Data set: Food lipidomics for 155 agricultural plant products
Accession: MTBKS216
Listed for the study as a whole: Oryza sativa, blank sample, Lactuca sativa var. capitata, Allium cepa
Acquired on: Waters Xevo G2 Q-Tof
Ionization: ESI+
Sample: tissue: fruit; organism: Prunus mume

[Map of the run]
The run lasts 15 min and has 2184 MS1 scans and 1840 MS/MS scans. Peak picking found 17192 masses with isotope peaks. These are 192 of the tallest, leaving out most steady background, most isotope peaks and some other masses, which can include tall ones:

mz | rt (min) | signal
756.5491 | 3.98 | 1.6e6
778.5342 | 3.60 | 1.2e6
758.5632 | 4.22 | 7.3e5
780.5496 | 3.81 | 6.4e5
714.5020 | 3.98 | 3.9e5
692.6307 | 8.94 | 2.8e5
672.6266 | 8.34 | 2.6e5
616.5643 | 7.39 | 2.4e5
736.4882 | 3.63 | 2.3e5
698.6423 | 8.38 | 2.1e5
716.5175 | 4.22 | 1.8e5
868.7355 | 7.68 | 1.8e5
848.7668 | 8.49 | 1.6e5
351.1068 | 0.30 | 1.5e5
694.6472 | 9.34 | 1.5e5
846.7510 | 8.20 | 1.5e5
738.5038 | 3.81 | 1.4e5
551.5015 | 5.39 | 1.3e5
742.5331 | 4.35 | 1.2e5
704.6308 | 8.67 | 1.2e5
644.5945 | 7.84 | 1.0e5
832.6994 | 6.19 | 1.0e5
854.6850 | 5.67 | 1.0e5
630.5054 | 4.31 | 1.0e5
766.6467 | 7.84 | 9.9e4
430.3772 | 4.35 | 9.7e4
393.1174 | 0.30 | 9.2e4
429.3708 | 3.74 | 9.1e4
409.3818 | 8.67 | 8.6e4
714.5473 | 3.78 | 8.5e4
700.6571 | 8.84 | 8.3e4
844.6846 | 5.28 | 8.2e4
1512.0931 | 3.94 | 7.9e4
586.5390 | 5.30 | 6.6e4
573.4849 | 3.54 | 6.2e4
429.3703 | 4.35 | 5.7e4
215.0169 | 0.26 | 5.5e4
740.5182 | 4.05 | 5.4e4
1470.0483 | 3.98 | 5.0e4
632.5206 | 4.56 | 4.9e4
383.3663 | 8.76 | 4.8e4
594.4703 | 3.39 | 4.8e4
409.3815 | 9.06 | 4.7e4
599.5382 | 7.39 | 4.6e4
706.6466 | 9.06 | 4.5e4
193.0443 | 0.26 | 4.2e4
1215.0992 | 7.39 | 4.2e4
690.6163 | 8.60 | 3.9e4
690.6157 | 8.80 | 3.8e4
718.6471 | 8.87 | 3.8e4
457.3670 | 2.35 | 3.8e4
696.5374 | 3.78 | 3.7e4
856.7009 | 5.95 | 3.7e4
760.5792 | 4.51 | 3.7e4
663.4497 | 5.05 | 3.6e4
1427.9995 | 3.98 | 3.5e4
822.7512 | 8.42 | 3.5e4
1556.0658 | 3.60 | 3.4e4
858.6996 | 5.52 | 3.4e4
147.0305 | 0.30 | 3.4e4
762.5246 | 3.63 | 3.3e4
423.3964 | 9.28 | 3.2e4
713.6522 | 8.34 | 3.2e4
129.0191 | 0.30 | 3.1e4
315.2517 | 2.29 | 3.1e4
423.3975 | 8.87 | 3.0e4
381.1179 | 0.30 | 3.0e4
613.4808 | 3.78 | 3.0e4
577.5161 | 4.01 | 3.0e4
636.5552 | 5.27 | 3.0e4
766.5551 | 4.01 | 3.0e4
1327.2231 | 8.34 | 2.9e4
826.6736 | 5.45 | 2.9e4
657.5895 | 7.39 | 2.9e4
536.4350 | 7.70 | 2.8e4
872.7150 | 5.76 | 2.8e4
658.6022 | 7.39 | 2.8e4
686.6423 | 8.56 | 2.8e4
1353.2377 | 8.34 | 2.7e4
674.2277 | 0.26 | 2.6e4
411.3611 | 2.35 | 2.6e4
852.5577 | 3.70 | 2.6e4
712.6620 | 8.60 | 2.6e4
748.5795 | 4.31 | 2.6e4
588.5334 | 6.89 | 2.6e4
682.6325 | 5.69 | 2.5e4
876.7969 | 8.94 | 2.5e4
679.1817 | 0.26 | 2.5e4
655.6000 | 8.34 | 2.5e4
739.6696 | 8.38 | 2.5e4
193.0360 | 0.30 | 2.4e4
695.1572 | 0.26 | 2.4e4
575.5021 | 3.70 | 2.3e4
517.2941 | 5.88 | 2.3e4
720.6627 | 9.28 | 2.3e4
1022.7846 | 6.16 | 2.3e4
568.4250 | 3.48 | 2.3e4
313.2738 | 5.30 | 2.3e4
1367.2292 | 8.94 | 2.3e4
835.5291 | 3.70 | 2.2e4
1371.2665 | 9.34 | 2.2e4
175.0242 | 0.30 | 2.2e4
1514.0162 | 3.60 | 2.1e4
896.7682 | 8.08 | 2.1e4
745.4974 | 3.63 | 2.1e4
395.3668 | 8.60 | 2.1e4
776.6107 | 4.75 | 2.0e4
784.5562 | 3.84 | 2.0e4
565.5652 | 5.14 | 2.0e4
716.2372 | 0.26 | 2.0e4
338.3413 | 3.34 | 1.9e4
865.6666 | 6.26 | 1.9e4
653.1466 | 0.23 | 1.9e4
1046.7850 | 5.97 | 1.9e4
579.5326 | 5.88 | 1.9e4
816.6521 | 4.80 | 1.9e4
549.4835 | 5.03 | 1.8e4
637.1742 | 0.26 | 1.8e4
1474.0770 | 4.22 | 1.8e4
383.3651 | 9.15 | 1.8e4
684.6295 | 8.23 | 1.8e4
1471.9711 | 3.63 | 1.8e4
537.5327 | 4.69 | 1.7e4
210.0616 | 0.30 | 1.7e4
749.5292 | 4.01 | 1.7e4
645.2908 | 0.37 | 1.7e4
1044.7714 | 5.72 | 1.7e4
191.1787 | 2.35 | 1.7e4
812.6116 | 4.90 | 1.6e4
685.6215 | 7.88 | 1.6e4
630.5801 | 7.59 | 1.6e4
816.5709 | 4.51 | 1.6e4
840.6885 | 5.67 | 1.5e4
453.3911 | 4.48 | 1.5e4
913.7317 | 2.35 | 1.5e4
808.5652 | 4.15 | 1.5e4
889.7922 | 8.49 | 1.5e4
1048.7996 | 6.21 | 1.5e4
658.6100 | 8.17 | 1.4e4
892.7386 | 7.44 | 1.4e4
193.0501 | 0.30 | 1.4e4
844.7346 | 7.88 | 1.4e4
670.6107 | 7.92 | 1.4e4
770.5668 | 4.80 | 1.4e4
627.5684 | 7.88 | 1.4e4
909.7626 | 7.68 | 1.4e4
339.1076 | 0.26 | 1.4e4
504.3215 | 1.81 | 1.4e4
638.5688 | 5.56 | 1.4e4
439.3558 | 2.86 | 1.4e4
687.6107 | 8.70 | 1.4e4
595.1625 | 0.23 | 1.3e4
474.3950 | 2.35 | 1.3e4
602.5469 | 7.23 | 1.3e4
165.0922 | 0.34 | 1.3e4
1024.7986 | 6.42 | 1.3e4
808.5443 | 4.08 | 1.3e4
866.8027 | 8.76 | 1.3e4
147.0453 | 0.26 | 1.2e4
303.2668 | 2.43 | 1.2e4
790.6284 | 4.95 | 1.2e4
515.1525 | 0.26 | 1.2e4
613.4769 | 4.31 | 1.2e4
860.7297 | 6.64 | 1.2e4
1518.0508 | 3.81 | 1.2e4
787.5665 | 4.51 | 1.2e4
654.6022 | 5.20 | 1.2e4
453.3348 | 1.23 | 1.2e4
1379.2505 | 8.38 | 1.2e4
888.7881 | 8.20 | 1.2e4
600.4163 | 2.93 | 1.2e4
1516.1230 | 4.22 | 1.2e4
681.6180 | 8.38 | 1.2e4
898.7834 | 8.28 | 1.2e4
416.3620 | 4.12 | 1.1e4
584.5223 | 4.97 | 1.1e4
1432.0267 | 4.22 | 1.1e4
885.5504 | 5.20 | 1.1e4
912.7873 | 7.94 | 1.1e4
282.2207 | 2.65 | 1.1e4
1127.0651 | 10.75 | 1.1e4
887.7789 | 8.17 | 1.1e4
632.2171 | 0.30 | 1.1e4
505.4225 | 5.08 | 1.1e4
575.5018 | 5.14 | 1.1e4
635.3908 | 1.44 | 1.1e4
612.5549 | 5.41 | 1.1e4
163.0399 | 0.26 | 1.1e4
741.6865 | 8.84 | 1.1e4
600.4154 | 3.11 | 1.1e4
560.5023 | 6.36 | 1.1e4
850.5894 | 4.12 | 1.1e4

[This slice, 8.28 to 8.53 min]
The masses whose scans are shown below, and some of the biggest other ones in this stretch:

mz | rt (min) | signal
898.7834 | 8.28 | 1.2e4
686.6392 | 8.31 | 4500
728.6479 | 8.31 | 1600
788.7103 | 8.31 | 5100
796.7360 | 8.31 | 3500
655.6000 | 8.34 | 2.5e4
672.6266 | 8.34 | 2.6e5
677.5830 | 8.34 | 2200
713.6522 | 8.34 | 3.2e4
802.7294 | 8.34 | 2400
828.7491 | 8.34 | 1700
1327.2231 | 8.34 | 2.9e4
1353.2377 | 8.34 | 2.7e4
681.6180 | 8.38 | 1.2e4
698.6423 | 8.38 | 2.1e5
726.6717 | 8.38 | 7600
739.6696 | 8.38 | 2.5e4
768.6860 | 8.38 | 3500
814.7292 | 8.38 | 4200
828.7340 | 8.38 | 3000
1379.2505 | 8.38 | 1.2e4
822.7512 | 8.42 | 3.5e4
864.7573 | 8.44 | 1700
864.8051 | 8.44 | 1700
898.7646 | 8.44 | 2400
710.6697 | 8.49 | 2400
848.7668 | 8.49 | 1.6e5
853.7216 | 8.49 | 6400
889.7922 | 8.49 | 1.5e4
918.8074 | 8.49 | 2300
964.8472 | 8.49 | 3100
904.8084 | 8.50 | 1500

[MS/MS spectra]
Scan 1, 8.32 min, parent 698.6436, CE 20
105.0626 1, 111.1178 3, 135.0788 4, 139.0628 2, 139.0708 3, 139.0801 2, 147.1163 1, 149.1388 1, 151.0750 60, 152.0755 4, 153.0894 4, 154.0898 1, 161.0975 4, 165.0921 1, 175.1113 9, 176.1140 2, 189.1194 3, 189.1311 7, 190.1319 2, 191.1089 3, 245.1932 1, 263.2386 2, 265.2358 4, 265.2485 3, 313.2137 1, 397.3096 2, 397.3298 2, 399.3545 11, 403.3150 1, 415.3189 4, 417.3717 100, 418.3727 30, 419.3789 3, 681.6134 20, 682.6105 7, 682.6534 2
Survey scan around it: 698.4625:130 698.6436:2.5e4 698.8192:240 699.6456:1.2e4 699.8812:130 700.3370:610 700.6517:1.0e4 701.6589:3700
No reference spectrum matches. Formula candidates: C46H84NO3+ 0.77. Top candidate: [M+NH4]+ of C46H80O3. Assuming C46H84NO3+: peaks explained: 682.6105 C45H80NO3+, 417.3717 C28H49O2+, 175.1113 C12H15O+, 151.0750 C9H11O2+.

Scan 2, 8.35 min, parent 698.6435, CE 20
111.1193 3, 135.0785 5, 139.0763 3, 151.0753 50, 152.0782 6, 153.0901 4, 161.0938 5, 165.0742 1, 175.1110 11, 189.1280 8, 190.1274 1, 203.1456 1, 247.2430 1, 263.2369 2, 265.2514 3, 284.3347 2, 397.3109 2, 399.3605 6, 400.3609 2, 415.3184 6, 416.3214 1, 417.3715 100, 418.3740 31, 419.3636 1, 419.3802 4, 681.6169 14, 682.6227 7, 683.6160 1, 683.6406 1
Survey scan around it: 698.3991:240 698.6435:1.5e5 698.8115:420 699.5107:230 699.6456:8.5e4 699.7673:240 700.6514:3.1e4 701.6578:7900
C46H84NO3+; most likely C46H80O3 as [M+NH4]+. No structure assigned. Confidence 0.97.
Peaks:
m/z 151.0753 C9H11O2+
m/z 175.1110 C12H15O+
m/z 189.1280 C13H17O+
m/z 399.3605 C28H47O+
m/z 417.3715 C28H49O2+
m/z 681.6169 C46H81O3+ loss of NH3
Ranked candidates for C46H80O3 [M+NH4]+:
CCCCCCCCC=CCCCCCCCC(=O)Oc1cc2c(c(C)c1C)OC(C)(CCCC(C)CCCC(C)CCCC(C)C)CC2 (in silico) (0.17)
CCCCCCCCC=CCCCCCCCC(=O)Oc1cc(C)c2c(c1C)CCC(C)(CCCC(C)CCCC(C)CCCC(C)C)O2 (in silico) (0.03)
something else (0.80)

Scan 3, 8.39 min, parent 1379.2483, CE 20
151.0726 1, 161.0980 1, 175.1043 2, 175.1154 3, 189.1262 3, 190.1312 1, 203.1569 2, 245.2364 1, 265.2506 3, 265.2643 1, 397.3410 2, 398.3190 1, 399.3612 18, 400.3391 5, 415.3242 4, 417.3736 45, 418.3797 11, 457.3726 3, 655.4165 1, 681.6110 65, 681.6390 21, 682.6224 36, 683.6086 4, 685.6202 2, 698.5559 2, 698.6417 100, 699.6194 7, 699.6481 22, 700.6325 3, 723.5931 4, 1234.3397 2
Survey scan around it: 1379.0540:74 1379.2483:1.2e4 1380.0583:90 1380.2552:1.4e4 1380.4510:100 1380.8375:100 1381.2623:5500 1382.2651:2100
Elutes with scan 2, and together they fit one molecule, C46H80O3, as [M+NH4]+ there and [2M+NH4]+ here. The ion is then C92H164NO6+.

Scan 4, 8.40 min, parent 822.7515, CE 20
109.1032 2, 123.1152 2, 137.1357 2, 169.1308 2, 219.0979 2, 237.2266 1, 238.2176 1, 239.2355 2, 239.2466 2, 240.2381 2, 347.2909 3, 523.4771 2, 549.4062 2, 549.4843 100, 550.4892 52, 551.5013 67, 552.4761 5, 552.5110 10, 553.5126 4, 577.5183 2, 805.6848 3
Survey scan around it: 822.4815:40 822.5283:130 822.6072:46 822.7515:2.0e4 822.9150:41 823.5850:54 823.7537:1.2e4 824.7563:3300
[M+NH4]+ of TG 48:1, C51H96O6 (rule-based lipid annotation). Sum composition; the individual chains are not resolved.
Peaks:
m/z 551.5013 C35H67O4+

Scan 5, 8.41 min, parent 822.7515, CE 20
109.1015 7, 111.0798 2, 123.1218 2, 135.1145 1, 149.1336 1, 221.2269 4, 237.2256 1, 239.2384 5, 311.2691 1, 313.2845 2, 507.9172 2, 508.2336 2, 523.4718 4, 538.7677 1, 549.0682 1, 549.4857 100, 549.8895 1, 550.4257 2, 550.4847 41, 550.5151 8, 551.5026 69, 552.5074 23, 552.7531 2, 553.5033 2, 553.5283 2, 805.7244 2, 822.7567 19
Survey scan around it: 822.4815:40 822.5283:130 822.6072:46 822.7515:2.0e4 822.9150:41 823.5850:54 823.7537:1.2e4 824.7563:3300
Ion formula C51H100NO6+; adduct and structure open. Confidence 1.00. Likely class: Glycerolipids.
Peaks:
m/z 109.1015 C8H13+
m/z 221.2269 C16H29+
m/z 523.4718 C33H63O4+
m/z 549.4857 C35H65O4+
m/z 550.4847 C34H64NO4+
m/z 551.5026 C35H67O4+
m/z 822.7567 precursor

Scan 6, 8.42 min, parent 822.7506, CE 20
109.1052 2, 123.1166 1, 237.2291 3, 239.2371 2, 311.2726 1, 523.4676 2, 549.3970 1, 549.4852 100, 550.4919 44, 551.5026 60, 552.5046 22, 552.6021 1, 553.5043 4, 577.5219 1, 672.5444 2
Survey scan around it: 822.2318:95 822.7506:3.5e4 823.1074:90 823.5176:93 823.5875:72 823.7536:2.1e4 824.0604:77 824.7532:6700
triacylglycerol; TG 48:1; C51H96O6; [M+NH4]+.
Peaks:
m/z 549.4852 C35H65O4+
m/z 551.5026 C35H67O4+

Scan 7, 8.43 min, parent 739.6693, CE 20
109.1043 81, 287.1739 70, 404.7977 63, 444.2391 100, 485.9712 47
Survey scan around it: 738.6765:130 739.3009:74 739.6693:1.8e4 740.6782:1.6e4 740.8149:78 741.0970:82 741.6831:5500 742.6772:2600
Best ion formula, uncertain: C48H87N2O3+. Another ion of the same compound would help confirm this. Some main peaks are unassigned, so the spectrum may be mixed.

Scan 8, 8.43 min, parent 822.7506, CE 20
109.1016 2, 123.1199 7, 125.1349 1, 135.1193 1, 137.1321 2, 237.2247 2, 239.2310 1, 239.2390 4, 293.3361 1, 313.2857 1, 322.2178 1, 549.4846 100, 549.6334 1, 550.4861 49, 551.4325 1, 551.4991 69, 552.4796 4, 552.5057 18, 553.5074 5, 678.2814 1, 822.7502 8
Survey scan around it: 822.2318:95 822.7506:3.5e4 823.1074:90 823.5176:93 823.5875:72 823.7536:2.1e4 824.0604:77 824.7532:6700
[M+NH4]+ of TG 48:1, C51H96O6 (rule-based lipid annotation).

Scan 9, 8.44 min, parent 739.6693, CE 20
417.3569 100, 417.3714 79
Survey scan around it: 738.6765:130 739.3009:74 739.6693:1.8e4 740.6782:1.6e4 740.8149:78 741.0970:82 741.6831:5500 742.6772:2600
Best ion formula, uncertain: C48H87N2O3+. Another ion of the same compound would help confirm this.

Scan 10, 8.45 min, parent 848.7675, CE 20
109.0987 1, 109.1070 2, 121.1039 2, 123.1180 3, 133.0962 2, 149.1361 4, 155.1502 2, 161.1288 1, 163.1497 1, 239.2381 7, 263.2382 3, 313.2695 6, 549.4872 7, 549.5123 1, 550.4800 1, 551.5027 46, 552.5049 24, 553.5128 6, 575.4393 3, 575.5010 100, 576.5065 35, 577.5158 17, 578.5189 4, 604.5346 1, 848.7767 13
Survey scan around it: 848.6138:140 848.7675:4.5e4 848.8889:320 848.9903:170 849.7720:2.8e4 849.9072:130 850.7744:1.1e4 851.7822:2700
Level 3: TG 50:2 | C53H98O6 | [M+NH4]+.
Peaks:
m/z 239.2381 C16H31O+
m/z 549.4872 C35H65O4+
m/z 551.5027 C35H67O4+
m/z 575.5010 C37H67O4+
m/z 848.7767 precursor

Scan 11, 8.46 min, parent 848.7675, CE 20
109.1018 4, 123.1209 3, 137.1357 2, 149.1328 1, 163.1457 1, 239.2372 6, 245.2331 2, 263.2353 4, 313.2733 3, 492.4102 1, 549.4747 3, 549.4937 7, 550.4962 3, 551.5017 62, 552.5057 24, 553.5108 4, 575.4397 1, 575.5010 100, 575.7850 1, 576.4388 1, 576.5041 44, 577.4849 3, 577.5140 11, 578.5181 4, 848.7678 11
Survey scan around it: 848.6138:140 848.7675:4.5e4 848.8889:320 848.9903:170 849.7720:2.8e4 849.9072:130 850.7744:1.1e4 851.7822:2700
triacylglycerol; TG 50:2; C53H98O6; [M+NH4]+. Sum composition; the individual chains are not resolved.
Peaks:
m/z 109.1018 C8H13+
m/z 239.2372 C16H31O+
m/z 551.5017 C35H67O4+
m/z 575.5010 C37H67O4+
m/z 848.7678 precursor

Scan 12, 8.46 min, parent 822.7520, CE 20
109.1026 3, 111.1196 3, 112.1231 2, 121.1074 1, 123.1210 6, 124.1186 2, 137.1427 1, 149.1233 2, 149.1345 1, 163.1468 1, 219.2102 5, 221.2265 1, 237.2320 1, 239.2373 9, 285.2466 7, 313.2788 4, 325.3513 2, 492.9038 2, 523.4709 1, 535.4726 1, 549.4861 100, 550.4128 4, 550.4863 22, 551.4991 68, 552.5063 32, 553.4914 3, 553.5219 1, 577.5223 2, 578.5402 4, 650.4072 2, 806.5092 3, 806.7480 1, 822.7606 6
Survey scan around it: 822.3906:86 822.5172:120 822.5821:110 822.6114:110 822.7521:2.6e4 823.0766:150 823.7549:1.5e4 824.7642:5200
Lipid: TG 48:1 (C51H96O6, [M+NH4]+).
Peaks:
m/z 219.2102 C16H27+
m/z 239.2373 C16H31O+
m/z 549.4861 C35H65O4+
m/z 822.7606 precursor

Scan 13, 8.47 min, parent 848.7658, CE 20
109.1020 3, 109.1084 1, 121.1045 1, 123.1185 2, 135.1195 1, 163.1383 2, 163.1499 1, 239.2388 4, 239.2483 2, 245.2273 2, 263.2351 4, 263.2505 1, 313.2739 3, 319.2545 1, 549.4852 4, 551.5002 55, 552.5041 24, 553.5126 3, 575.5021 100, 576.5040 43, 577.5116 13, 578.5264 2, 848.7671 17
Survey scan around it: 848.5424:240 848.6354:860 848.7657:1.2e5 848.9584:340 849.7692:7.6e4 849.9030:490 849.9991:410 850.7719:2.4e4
Lipid: TG 50:2 (C53H98O6, [M+NH4]+).
Peaks:
m/z 575.5021 C37H67O4+
m/z 848.7671 precursor

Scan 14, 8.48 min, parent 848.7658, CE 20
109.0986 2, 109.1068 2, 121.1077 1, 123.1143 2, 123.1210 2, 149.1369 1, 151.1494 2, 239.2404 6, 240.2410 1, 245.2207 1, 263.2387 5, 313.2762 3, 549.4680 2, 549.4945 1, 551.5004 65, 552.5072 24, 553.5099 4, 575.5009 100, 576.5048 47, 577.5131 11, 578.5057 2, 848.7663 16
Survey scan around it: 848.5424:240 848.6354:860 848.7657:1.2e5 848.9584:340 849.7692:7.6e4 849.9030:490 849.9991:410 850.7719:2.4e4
Lipid: TG 50:2 (C53H98O6, [M+NH4]+).
Peaks:
m/z 575.5009 C37H67O4+
m/z 848.7663 precursor

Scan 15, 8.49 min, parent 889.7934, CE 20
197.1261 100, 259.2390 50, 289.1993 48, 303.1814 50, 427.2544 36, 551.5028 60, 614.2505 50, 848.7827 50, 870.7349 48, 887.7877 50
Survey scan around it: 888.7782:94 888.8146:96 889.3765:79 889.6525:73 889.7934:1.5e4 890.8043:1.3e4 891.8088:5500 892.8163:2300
Ion formula C55H105N2O6+; adduct and structure open. Another ion of the same compound would help confirm this.

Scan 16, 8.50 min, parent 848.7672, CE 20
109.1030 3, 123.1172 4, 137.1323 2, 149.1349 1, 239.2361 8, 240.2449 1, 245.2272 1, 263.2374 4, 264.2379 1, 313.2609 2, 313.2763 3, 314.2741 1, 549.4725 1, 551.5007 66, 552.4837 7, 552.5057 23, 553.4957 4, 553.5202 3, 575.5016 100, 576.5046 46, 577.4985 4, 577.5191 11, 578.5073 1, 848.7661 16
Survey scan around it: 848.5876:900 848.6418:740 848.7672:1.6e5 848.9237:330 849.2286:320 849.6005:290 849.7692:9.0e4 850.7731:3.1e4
triacylglycerol; TG 50:2; C53H98O6; [M+NH4]+.
Peaks:
m/z 239.2361 C16H31O+
m/z 263.2374 C18H31O+
m/z 551.5007 C35H67O4+
m/z 575.5016 C37H67O4+
m/z 577.5191 C37H69O4+
m/z 848.7661 precursor

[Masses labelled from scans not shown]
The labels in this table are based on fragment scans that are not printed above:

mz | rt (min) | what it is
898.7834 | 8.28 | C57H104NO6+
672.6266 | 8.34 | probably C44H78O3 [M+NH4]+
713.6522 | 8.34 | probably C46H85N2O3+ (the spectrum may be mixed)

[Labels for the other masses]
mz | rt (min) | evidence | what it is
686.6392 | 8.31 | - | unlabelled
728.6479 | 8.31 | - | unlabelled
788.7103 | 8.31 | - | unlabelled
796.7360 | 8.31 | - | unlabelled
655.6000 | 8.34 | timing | probably [M+H]+ of the molecule that gives 672.6266 (C44H78O3)
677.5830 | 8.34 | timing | probably [M+Na]+ of the molecule that gives 672.6266 (C44H78O3)
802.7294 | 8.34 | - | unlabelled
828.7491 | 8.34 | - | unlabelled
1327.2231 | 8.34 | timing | probably [2M+NH4]+ of the molecule that gives 672.6266 (C44H78O3)
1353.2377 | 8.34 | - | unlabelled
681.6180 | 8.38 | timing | probably [M+H]+ of the molecule that gives 698.6423 (C46H80O3)
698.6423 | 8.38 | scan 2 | probably C46H80O3 [M+NH4]+
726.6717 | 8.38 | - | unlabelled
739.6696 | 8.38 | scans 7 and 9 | tentatively C48H87N2O3+ (the spectrum may be mixed)
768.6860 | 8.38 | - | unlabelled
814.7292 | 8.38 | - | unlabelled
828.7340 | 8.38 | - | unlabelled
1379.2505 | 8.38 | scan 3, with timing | probably [2M+NH4]+ of the molecule that gives 698.6423 (C46H80O3)
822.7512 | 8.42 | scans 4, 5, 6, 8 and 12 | TG 48:1, C51H96O6 [M+NH4]+
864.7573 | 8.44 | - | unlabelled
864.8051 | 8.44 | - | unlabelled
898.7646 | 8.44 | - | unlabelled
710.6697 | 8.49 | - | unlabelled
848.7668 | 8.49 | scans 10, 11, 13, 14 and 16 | TG 50:2, C53H98O6 [M+NH4]+
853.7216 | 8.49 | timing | probably [M+Na]+ of the molecule that gives 848.7668 (TG 50:2)
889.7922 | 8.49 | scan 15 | probably C55H105N2O6+
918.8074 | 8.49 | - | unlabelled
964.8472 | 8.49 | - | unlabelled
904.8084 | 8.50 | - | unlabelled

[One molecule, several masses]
- At 8.34 min, 4 masses probably come from one molecule, C44H78O3: 672.6266 [M+NH4]+, 655.6000 [M+H]+, 677.5830 [M+Na]+ and 1327.2231 [2M+NH4]+.
- At 8.38 min, 3 masses probably come from one molecule, C46H80O3: 698.6423 [M+NH4]+, 681.6180 [M+H]+ and 1379.2505 [2M+NH4]+.
- At 8.49 min, 2 masses probably come from one molecule, TG 50:2 (C53H98O6): 848.7668 [M+NH4]+ and 853.7216 [M+Na]+.